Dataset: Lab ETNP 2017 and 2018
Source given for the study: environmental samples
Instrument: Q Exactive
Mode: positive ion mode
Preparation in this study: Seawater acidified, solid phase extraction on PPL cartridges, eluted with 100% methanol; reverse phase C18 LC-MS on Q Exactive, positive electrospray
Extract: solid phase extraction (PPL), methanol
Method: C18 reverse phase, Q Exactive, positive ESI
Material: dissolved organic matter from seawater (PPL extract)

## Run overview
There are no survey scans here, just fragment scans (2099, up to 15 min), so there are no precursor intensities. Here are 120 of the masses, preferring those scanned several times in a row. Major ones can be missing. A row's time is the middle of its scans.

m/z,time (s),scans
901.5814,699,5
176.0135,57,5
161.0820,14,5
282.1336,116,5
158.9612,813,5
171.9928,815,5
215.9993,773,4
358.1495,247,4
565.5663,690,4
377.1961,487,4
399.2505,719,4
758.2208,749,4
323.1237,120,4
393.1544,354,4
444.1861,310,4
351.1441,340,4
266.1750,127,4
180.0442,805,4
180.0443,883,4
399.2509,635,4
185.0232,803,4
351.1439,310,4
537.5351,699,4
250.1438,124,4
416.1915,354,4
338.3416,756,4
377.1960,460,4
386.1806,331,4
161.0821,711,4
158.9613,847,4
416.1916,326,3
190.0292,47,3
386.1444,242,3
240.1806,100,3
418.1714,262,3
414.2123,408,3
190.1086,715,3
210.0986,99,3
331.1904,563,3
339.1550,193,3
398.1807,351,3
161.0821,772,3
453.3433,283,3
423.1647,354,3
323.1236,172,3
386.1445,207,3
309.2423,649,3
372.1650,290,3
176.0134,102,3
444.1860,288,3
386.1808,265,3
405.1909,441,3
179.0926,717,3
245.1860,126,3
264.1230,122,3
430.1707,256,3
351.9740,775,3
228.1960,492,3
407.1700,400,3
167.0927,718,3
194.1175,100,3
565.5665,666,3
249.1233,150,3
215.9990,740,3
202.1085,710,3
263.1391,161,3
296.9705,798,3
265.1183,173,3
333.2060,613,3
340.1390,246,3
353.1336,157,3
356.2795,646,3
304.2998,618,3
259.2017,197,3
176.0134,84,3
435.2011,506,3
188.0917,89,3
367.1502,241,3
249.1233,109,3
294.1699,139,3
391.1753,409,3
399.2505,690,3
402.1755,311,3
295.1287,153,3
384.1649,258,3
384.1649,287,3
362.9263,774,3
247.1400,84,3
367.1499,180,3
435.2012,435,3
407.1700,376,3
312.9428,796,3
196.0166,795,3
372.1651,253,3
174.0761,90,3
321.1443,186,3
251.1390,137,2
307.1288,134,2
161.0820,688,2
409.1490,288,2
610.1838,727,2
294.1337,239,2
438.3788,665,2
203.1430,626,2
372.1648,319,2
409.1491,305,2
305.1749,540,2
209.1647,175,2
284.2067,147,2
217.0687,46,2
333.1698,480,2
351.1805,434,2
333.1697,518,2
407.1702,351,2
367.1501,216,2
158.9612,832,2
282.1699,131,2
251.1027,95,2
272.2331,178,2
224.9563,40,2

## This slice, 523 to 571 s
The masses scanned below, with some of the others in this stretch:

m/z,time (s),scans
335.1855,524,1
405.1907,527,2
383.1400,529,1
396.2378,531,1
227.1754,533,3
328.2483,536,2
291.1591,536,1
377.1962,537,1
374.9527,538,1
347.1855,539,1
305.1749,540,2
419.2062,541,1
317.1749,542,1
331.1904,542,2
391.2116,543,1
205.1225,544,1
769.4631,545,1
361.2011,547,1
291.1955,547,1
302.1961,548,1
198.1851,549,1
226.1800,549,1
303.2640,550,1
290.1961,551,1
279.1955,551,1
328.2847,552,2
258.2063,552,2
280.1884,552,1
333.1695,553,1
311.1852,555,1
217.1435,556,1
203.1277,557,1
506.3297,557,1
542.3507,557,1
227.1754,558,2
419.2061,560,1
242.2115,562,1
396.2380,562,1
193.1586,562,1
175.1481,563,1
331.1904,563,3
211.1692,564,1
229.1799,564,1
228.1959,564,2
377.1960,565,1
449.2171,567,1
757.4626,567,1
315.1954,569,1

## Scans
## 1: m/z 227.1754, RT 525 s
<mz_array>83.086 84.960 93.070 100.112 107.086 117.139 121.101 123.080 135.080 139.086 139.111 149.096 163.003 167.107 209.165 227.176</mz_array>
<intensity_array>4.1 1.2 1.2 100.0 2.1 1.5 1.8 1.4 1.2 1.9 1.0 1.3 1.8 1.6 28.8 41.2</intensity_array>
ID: The ion is C12H23N2O2+.
Peak formulas, by exact mass: m/z 227.176 precursor | m/z 209.165 C12H21N2O+ | m/z 100.112 C6H14N+ | m/z 83.086 C6H11+

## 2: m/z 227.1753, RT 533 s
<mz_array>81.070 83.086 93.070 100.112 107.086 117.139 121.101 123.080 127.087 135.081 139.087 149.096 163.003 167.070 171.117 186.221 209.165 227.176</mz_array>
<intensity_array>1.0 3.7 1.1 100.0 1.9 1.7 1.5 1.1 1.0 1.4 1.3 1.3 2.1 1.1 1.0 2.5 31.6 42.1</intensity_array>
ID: The ion is C12H23N2O2+.
Peak formulas, by exact mass: m/z 227.176 precursor | m/z 209.165 C12H21N2O+ | m/z 100.112 C6H14N+

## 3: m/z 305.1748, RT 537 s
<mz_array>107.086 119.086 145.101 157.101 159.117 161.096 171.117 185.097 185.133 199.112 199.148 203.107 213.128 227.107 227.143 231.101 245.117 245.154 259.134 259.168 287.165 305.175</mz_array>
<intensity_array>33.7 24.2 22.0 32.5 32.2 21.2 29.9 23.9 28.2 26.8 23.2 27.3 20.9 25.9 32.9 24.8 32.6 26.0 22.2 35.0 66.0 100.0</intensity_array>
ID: The ion is C18H25O4+.
Peak formulas, by exact mass: m/z 305.175 precursor | m/z 287.165 C18H23O3+ | m/z 245.154 C16H21O2+ | m/z 245.117 C15H17O3+ | m/z 231.101 C14H15O3+ | m/z 227.143 C16H19O+ | m/z 227.107 C15H15O2+ | m/z 213.128 C15H17O+ | m/z 203.107 C13H15O2+ | m/z 199.148 C15H19+ | m/z 199.112 C14H15O+ | m/z 185.133 C14H17+ | m/z 185.097 C13H13O+ | m/z 171.117 C13H15+ | m/z 161.096 C11H13O+ | m/z 159.117 C12H15+ | m/z 157.101 C12H13+ | m/z 145.101 C11H13+ | m/z 119.086 C9H11+ | m/z 107.086 C8H11+

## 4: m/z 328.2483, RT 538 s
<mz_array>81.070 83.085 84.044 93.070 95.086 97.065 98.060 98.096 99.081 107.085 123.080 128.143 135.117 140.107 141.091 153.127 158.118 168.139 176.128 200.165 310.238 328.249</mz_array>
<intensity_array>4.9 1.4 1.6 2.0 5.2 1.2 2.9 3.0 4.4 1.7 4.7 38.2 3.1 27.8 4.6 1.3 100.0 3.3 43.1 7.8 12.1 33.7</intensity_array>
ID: Level 3: C18H33NO4 | [M+H]+ | CC(C)CC1NC(=O)CCCCCCCC(C)OC(=O)CC1O or isomer.
Peak formulas, by exact mass: m/z 328.249 precursor | m/z 310.238 C18H32NO3+ | m/z 176.128 C8H18NO3+ | m/z 158.118 C8H16NO2+ | m/z 140.107 C8H14NO+ | m/z 135.117 C10H15+ | m/z 123.080 C8H11O+ | m/z 107.085 C8H11+

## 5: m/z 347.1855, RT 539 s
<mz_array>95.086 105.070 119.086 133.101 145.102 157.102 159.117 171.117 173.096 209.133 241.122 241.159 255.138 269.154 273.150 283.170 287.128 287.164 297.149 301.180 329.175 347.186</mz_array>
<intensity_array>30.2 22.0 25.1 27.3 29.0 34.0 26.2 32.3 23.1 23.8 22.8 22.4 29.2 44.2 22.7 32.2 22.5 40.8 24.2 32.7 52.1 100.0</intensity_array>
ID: The ion is C20H27O5+.
Peak formulas, by exact mass: m/z 347.186 precursor | m/z 329.175 C20H25O4+ | m/z 301.180 C19H25O3+ | m/z 297.149 C19H21O3+ | m/z 287.164 C18H23O3+ | m/z 287.128 C17H19O4+ | m/z 283.170 C19H23O2+ | m/z 269.154 C18H21O2+ | m/z 255.138 C17H19O2+ | m/z 241.159 C17H21O+ | m/z 241.122 C16H17O2+ | m/z 209.133 C16H17+ | m/z 173.096 C12H13O+ | m/z 171.117 C13H15+ | m/z 159.117 C12H15+ | m/z 157.102 C12H13+ | m/z 145.102 C11H13+ | m/z 133.101 C10H13+ | m/z 119.086 C9H11+ | m/z 105.070 C8H9+ | m/z 95.086 C7H11+

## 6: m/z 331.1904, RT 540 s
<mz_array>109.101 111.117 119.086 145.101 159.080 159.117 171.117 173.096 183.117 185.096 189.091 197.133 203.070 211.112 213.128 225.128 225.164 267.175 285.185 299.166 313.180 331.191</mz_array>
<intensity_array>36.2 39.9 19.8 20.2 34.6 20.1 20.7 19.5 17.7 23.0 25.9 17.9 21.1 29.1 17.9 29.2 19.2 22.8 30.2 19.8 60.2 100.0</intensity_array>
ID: The ion is C20H27O4+.
Peak formulas, by exact mass: m/z 331.191 precursor | m/z 313.180 C20H25O3+ | m/z 285.185 C19H25O2+ | m/z 267.175 C19H23O+ | m/z 225.164 C17H21+ | m/z 225.128 C16H17O+ | m/z 213.128 C15H17O+ | m/z 211.112 C15H15O+ | m/z 203.070 C12H11O3+ | m/z 197.133 C15H17+ | m/z 189.091 C12H13O2+ | m/z 185.096 C13H13O+ | m/z 183.117 C14H15+ | m/z 173.096 C12H13O+ | m/z 171.117 C13H15+ | m/z 159.117 C12H15+ | m/z 159.080 C11H11O+ | m/z 145.101 C11H13+ | m/z 119.086 C9H11+ | m/z 111.117 C8H15+ | m/z 109.101 C8H13+

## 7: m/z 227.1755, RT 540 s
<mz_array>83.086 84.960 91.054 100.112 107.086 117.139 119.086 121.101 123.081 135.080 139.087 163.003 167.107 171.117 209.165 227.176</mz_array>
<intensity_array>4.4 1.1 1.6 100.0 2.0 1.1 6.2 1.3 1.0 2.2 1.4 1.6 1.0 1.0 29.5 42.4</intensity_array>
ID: The ion is C12H23N2O2+.
Peak formulas, by exact mass: m/z 227.176 precursor | m/z 209.165 C12H21N2O+ | m/z 119.086 C9H11+ | m/z 100.112 C6H14N+ | m/z 83.086 C6H11+

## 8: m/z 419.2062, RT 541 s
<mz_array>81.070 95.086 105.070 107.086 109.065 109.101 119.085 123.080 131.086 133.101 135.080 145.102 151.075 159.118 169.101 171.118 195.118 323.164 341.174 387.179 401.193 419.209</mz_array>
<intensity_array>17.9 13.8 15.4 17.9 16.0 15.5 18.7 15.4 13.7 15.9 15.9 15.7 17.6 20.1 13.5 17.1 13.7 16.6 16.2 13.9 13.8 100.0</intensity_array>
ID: The ion is C23H31O7+.
Peak formulas, by exact mass: m/z 419.209 precursor | m/z 341.174 C21H25O4+ | m/z 323.164 C21H23O3+ | m/z 195.118 C15H15+ | m/z 171.118 C13H15+ | m/z 169.101 C13H13+ | m/z 159.118 C12H15+ | m/z 151.075 C9H11O2+ | m/z 145.102 C11H13+ | m/z 135.080 C9H11O+ | m/z 133.101 C10H13+ | m/z 131.086 C10H11+ | m/z 123.080 C8H11O+ | m/z 119.085 C9H11+ | m/z 109.101 C8H13+ | m/z 109.065 C7H9O+ | m/z 107.086 C8H11+ | m/z 105.070 C8H9+ | m/z 95.086 C7H11+ | m/z 81.070 C6H9+

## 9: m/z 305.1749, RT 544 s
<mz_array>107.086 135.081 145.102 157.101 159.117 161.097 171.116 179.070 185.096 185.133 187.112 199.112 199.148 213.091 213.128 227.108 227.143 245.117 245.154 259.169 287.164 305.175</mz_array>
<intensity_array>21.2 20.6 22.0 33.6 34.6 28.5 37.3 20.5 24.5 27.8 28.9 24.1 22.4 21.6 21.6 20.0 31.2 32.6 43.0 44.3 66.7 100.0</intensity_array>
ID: The ion is C18H25O4+.
Peak formulas, by exact mass: m/z 305.175 precursor | m/z 287.164 C18H23O3+ | m/z 259.169 C17H23O2+ | m/z 245.154 C16H21O2+ | m/z 245.117 C15H17O3+ | m/z 227.143 C16H19O+ | m/z 213.128 C15H17O+ | m/z 199.148 C15H19+ | m/z 199.112 C14H15O+ | m/z 187.112 C13H15O+ | m/z 185.133 C14H17+ | m/z 185.096 C13H13O+ | m/z 179.070 C10H11O3+ | m/z 171.116 C13H15+ | m/z 161.097 C11H13O+ | m/z 159.117 C12H15+ | m/z 157.101 C12H13+ | m/z 145.102 C11H13+ | m/z 135.081 C9H11O+ | m/z 107.086 C8H11+

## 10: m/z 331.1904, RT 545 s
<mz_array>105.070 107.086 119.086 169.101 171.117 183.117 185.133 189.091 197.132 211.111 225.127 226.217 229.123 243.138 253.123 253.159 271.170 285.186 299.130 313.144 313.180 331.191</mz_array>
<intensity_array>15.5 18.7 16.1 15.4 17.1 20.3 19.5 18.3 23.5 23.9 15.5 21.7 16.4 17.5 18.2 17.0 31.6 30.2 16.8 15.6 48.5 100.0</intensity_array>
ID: The ion is C20H27O4+.
Peak formulas, by exact mass: m/z 331.191 precursor | m/z 313.180 C20H25O3+ | m/z 285.186 C19H25O2+ | m/z 271.170 C18H23O2+ | m/z 253.159 C18H21O+ | m/z 253.123 C17H17O2+ | m/z 243.138 C16H19O2+ | m/z 229.123 C15H17O2+ | m/z 225.127 C16H17O+ | m/z 211.111 C15H15O+ | m/z 197.132 C15H17+ | m/z 189.091 C12H13O2+ | m/z 185.133 C14H17+ | m/z 183.117 C14H15+ | m/z 171.117 C13H15+ | m/z 169.101 C13H13+ | m/z 119.086 C9H11+ | m/z 107.086 C8H11+ | m/z 105.070 C8H9+

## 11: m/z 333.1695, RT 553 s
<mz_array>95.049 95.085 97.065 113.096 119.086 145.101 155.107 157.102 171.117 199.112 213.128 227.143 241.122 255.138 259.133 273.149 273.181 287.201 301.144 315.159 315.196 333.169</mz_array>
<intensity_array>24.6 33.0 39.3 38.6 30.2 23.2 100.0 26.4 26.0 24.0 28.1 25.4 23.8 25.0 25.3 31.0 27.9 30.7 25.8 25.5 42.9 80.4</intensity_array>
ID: The ion is C19H25O5+.
Peak formulas, by exact mass: m/z 333.169 precursor | m/z 315.159 C19H23O4+ | m/z 301.144 C18H21O4+ | m/z 273.149 C17H21O3+ | m/z 259.133 C16H19O3+ | m/z 255.138 C17H19O2+ | m/z 241.122 C16H17O2+ | m/z 227.143 C16H19O+ | m/z 213.128 C15H17O+ | m/z 199.112 C14H15O+ | m/z 171.117 C13H15+ | m/z 157.102 C12H13+ | m/z 155.107 C9H15O2+ | m/z 145.101 C11H13+ | m/z 119.086 C9H11+ | m/z 113.096 C7H13O+ | m/z 97.065 C6H9O+ | m/z 95.085 C7H11+ | m/z 95.049 C6H7O+

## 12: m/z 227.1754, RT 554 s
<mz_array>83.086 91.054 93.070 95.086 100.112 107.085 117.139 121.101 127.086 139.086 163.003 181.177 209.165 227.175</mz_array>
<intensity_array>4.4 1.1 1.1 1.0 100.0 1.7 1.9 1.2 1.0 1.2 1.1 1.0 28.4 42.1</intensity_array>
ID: The ion is C12H23N2O2+.
Peak formulas, by exact mass: m/z 227.175 precursor | m/z 209.165 C12H21N2O+ | m/z 100.112 C6H14N+ | m/z 83.086 C6H11+

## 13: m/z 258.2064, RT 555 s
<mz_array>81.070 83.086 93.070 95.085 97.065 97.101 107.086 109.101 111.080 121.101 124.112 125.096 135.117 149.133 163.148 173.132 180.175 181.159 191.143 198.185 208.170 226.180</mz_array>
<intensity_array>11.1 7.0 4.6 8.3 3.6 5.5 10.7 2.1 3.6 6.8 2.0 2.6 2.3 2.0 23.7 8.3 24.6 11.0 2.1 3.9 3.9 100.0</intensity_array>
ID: Ion C14H28NO3+, likely [M+H]+ of C14H27NO3; structure open.
Peak formulas, by exact mass: m/z 226.180 C13H24NO2+ | m/z 181.159 C12H21O+ | m/z 180.175 C12H22N+ | m/z 173.132 C13H17+ | m/z 163.148 C12H19+ | m/z 121.101 C9H13+ | m/z 107.086 C8H11+ | m/z 97.101 C7H13+ | m/z 95.085 C7H11+ | m/z 93.070 C7H9+ | m/z 83.086 C6H11+ | m/z 81.070 C6H9+
Possible structures for C14H27NO3 [M+H]+ (probability): COC(=O)CCCCCCCCCCCC(N)=O (in silico), p=9% | 14-amino-14-oxotetradecanoic acid, NC(=O)CCCCCCCCCCCCC(=O)O (in silico), p=3% | none of these, p=88%

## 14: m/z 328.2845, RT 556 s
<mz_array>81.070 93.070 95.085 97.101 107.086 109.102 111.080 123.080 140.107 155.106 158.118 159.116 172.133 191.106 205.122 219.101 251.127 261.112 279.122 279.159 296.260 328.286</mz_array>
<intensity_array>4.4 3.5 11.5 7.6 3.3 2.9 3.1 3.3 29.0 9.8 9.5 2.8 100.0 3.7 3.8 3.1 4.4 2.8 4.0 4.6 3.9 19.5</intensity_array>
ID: The ion is C19H38NO3+.
Peak formulas, by exact mass: m/z 328.286 precursor | m/z 172.133 C9H18NO2+ | m/z 158.118 C8H16NO2+ | m/z 155.106 C9H15O2+ | m/z 140.107 C8H14NO+ | m/z 97.101 C7H13+ | m/z 95.085 C7H11+ | m/z 81.070 C6H9+

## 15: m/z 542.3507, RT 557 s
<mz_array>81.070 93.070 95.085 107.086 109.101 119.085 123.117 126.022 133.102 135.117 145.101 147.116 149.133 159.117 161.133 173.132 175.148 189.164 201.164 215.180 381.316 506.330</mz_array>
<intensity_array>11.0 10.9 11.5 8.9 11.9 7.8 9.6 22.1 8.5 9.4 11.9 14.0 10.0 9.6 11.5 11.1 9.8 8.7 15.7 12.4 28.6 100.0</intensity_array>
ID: The ion is C29H52NO6S+.
Peak formulas, by exact mass: m/z 506.330 C29H48NO4S+ | m/z 381.316 C27H41O+ | m/z 215.180 C16H23+ | m/z 201.164 C15H21+ | m/z 189.164 C14H21+ | m/z 175.148 C13H19+ | m/z 173.132 C13H17+ | m/z 161.133 C12H17+ | m/z 159.117 C12H15+ | m/z 149.133 C11H17+ | m/z 147.116 C11H15+ | m/z 145.101 C11H13+ | m/z 135.117 C10H15+ | m/z 133.102 C10H13+ | m/z 126.022 C2H8NO3S+ | m/z 123.117 C9H15+ | m/z 119.085 C9H11+ | m/z 109.101 C8H13+ | m/z 107.086 C8H11+ | m/z 95.085 C7H11+ | m/z 93.070 C7H9+ | m/z 81.070 C6H9+
Possible structures for C29H51NO6S [M+H]+ (probability): 3alpha,7alpha-dihydroxy-5beta-cholestan-26-oyl taurine, CC(CCCC(C)C1CCC2C3C(O)CC4CC(O)CCC4(C)C3CCC12C)C(=O)NCCS(=O)(=O)O, p=19% | CC(CCCCCC(=O)NCCS(=O)(=O)O)C1CCC2C3CCC4CC(O)CCC4(C)C3CC(O)C12C (in silico), p=4% | none of these, p=77%

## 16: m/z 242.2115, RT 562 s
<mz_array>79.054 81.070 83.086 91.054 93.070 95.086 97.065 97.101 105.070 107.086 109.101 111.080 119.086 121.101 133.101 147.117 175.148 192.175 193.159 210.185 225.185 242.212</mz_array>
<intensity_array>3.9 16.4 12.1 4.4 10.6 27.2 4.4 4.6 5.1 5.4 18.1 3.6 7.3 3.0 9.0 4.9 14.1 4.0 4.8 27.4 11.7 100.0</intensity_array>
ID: The ion is C14H28NO2+.
Peak formulas, by exact mass: m/z 242.212 precursor | m/z 225.185 C14H25O2+ | m/z 210.185 C13H24NO+ | m/z 193.159 C13H21O+ | m/z 192.175 C13H22N+ | m/z 175.148 C13H19+ | m/z 147.117 C11H15+ | m/z 133.101 C10H13+ | m/z 121.101 C9H13+ | m/z 119.086 C9H11+ | m/z 111.080 C7H11O+ | m/z 109.101 C8H13+ | m/z 107.086 C8H11+ | m/z 105.070 C8H9+ | m/z 97.101 C7H13+ | m/z 97.065 C6H9O+ | m/z 95.086 C7H11+ | m/z 93.070 C7H9+ | m/z 91.054 C7H7+ | m/z 83.086 C6H11+ | m/z 81.070 C6H9+ | m/z 79.054 C6H7+

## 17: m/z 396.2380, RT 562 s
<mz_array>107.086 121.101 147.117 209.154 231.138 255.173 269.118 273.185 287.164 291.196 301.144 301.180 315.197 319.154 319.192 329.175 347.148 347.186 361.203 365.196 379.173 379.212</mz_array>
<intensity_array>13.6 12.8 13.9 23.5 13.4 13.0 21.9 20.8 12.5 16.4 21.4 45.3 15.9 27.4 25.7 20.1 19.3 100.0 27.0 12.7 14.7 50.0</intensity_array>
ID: Ion C21H34NO6+, likely [M+NH4]+ of C21H30O6; structure open.
Peak formulas, by exact mass: m/z 379.212 C21H31O6+ | m/z 365.196 C20H29O6+ | m/z 347.186 C20H27O5+ | m/z 329.175 C20H25O4+ | m/z 319.154 C18H23O5+ | m/z 315.197 C20H27O3+ | m/z 301.180 C19H25O3+ | m/z 301.144 C18H21O4+ | m/z 291.196 C18H27O3+ | m/z 287.164 C18H23O3+ | m/z 273.185 C18H25O2+ | m/z 231.138 C15H19O2+ | m/z 209.154 C13H21O2+ | m/z 147.117 C11H15+ | m/z 121.101 C9H13+ | m/z 107.086 C8H11+

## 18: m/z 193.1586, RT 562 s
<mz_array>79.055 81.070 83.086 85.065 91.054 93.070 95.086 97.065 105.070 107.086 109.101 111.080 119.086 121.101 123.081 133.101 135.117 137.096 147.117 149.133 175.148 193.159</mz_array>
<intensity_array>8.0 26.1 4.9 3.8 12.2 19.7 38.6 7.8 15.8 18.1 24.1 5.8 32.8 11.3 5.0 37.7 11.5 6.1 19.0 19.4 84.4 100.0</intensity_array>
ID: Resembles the [M+H-H2O]+ spectrum of FA 14:1 (m/z 209.1900); the precursor differs by -CH4. That gives C13H21O+. The scaffold is a hypothesis.
Peak formulas, by exact mass: m/z 193.159 precursor | m/z 175.148 C13H19+ | m/z 149.133 C11H17+ | m/z 147.117 C11H15+ | m/z 137.096 C9H13O+ | m/z 135.117 C10H15+ | m/z 133.101 C10H13+ | m/z 123.081 C8H11O+ | m/z 121.101 C9H13+ | m/z 119.086 C9H11+ | m/z 111.080 C7H11O+ | m/z 109.101 C8H13+ | m/z 107.086 C8H11+ | m/z 105.070 C8H9+ | m/z 97.065 C6H9O+ | m/z 95.086 C7H11+ | m/z 93.070 C7H9+ | m/z 91.054 C7H7+ | m/z 85.065 C5H9O+ | m/z 83.086 C6H11+ | m/z 81.070 C6H9+ | m/z 79.055 C6H7+

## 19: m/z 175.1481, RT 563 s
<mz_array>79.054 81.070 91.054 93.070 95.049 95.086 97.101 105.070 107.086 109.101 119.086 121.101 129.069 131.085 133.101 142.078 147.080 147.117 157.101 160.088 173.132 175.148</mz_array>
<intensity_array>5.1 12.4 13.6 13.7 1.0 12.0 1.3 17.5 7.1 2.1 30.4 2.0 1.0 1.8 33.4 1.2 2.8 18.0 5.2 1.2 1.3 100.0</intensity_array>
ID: The ion is C13H19+.
Peak formulas, by exact mass: m/z 175.148 precursor | m/z 147.117 C11H15+ | m/z 133.101 C10H13+ | m/z 131.085 C10H11+ | m/z 121.101 C9H13+ | m/z 119.086 C9H11+ | m/z 109.101 C8H13+ | m/z 107.086 C8H11+ | m/z 105.070 C8H9+ | m/z 95.086 C7H11+ | m/z 93.070 C7H9+ | m/z 91.054 C7H7+ | m/z 81.070 C6H9+ | m/z 79.054 C6H7+
Possible structures for C13H20O [M+H-H2O]+ (probability): 2,5,5-trimethyl-1,3,6,7-tetrahydronaphthalen-2-ol, CC1(O)CC=C2C(=CCCC2(C)C)C1, p=12% | CC1=CC2=CC(O)CC(C)(C)C2CC1 (in silico), p=3% | none of these, p=85%

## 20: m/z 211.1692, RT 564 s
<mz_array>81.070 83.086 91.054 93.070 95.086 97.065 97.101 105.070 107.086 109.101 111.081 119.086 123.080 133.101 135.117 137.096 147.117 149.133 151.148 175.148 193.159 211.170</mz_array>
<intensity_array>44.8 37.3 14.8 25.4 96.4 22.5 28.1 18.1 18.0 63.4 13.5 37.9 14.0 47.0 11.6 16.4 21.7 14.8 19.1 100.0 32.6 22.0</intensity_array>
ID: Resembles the [M+H-H2O]+ spectrum of 3-hydroxylauric acid (CCCCCCCCCC(O)CC(=O)O, m/z 199.1693); the precursor differs by +C. That gives C13H23O2+. Treat the relationship as a lead only.
Peak formulas, by exact mass: m/z 211.170 precursor | m/z 193.159 C13H21O+ | m/z 175.148 C13H19+ | m/z 151.148 C11H19+ | m/z 149.133 C11H17+ | m/z 147.117 C11H15+ | m/z 137.096 C9H13O+ | m/z 135.117 C10H15+ | m/z 133.101 C10H13+ | m/z 123.080 C8H11O+ | m/z 111.081 C7H11O+ | m/z 109.101 C8H13+ | m/z 107.086 C8H11+ | m/z 105.070 C8H9+ | m/z 97.101 C7H13+ | m/z 97.065 C6H9O+ | m/z 95.086 C7H11+ | m/z 93.070 C7H9+ | m/z 91.054 C7H7+ | m/z 83.086 C6H11+ | m/z 81.070 C6H9+

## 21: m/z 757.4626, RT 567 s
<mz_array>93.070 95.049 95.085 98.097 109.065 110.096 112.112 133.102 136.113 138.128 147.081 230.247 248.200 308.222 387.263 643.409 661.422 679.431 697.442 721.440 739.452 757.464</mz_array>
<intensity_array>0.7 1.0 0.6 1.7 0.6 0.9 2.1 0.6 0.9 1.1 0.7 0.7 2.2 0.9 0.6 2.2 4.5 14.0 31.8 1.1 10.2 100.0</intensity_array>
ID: Ion C42H65N2O10+, likely [M+H]+ of C42H64N2O10; structure open.
Peak formulas, by exact mass: m/z 757.464 precursor | m/z 739.452 C42H63N2O9+ | m/z 697.442 C40H61N2O8+ | m/z 679.431 C40H59N2O7+ | m/z 661.422 C40H57N2O6+ | m/z 643.409 C40H55N2O5+ | m/z 248.200 C16H26NO+ | m/z 112.112 C7H14N+ | m/z 98.097 C6H12N+
Possible structures for C42H64N2O10 [M+H]+ (probability): CNCCNCC1(O)C2OC(=O)C=C2C2C(CC3(O)C2(C)CCC2C3(O)CC3CC(C(C)C4CCCC4)CCC4C(O)CCC2(C=O)C34OC(C)=O)C1O (in silico), p=5% | CNCCNCC1(O)C2OC(=O)C=C2C2C(CC3(OC(C)=O)C2(C)CCC2C3(O)CC3CC(C(C)C4CCCC4)CCC4C(O)CCC2(C=O)C34O)C1O (in silico), p=3% | CNCCNCC1(O)C2OC(=O)C=C2C2C(CC3(O)C2(C)CCC2C3(O)CC3CC(C(C)C4CCCC4)CCC4C(OC(C)=O)CCC2(C=O)C34O)C1O (in silico), p=3% | none of these, p=89%

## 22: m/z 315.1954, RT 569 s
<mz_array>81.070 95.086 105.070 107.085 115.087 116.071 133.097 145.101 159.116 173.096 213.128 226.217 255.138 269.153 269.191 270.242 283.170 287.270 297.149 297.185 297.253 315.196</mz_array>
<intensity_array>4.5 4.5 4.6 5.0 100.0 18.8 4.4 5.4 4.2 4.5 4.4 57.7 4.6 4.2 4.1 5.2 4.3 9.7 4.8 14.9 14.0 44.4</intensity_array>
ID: Ion formula probably C20H27O3+. Much of the strong signal is not assigned to this ion.

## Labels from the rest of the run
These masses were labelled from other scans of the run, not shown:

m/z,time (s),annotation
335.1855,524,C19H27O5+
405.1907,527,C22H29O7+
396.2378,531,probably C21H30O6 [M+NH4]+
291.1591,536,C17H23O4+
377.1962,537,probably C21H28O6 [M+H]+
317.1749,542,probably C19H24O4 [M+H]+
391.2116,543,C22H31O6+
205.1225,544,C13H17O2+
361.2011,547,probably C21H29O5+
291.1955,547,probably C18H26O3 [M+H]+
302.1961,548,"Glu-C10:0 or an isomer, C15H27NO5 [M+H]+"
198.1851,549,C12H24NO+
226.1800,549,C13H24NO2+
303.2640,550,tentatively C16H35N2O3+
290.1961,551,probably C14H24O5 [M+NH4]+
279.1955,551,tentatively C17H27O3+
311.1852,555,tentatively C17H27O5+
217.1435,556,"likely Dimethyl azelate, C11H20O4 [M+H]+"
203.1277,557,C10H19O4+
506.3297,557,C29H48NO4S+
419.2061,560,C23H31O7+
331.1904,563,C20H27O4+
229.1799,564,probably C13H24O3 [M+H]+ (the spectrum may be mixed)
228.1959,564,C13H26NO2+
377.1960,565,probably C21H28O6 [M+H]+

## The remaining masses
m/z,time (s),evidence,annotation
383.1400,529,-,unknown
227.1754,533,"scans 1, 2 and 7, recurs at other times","C12H23N2O2+ (perhaps background, or a peak's tail)"
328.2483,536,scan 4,"tentatively CC(C)CC1NC(=O)CCCCCCCC(C)OC(=O)CC1O or an isomer, C18H33NO4 [M+H]+"
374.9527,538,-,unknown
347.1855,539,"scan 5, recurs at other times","C20H27O5+ (perhaps background, or a peak's tail)"
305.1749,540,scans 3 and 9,C18H25O4+
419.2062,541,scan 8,C23H31O7+
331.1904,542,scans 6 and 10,C20H27O4+
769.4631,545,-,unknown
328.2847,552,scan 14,C19H38NO3+
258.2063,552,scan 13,probably C14H27NO3 [M+H]+
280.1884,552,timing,probably [M+Na]+ of the molecule that gives 258.2063 (C14H27NO3)
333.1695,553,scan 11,C19H25O5+
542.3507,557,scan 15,C29H52NO6S+
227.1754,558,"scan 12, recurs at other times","C12H23N2O2+ (perhaps background, or a peak's tail)"
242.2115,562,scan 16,C14H28NO2+
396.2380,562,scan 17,probably C21H30O6 [M+NH4]+
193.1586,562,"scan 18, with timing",probably [M+H-2H2O]+ of the molecule that gives 229.1799 (C13H24O3)
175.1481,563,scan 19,C13H19+
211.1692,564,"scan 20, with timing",probably [M+H-H2O]+ of the molecule that gives 229.1799 (C13H24O3)
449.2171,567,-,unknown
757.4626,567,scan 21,probably C42H64N2O10 [M+H]+
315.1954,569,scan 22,tentatively C20H27O3+ (the spectrum may be mixed)

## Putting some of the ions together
- At 552 s, 2 masses probably come from one molecule, C14H27NO3: 258.2063 [M+H]+ and 280.1884 [M+Na]+.
- At 564 s, 3 masses probably come from one molecule, C13H24O3: 229.1799 [M+H]+, 211.1692 [M+H-H2O]+ and 193.1586 [M+H-2H2O]+.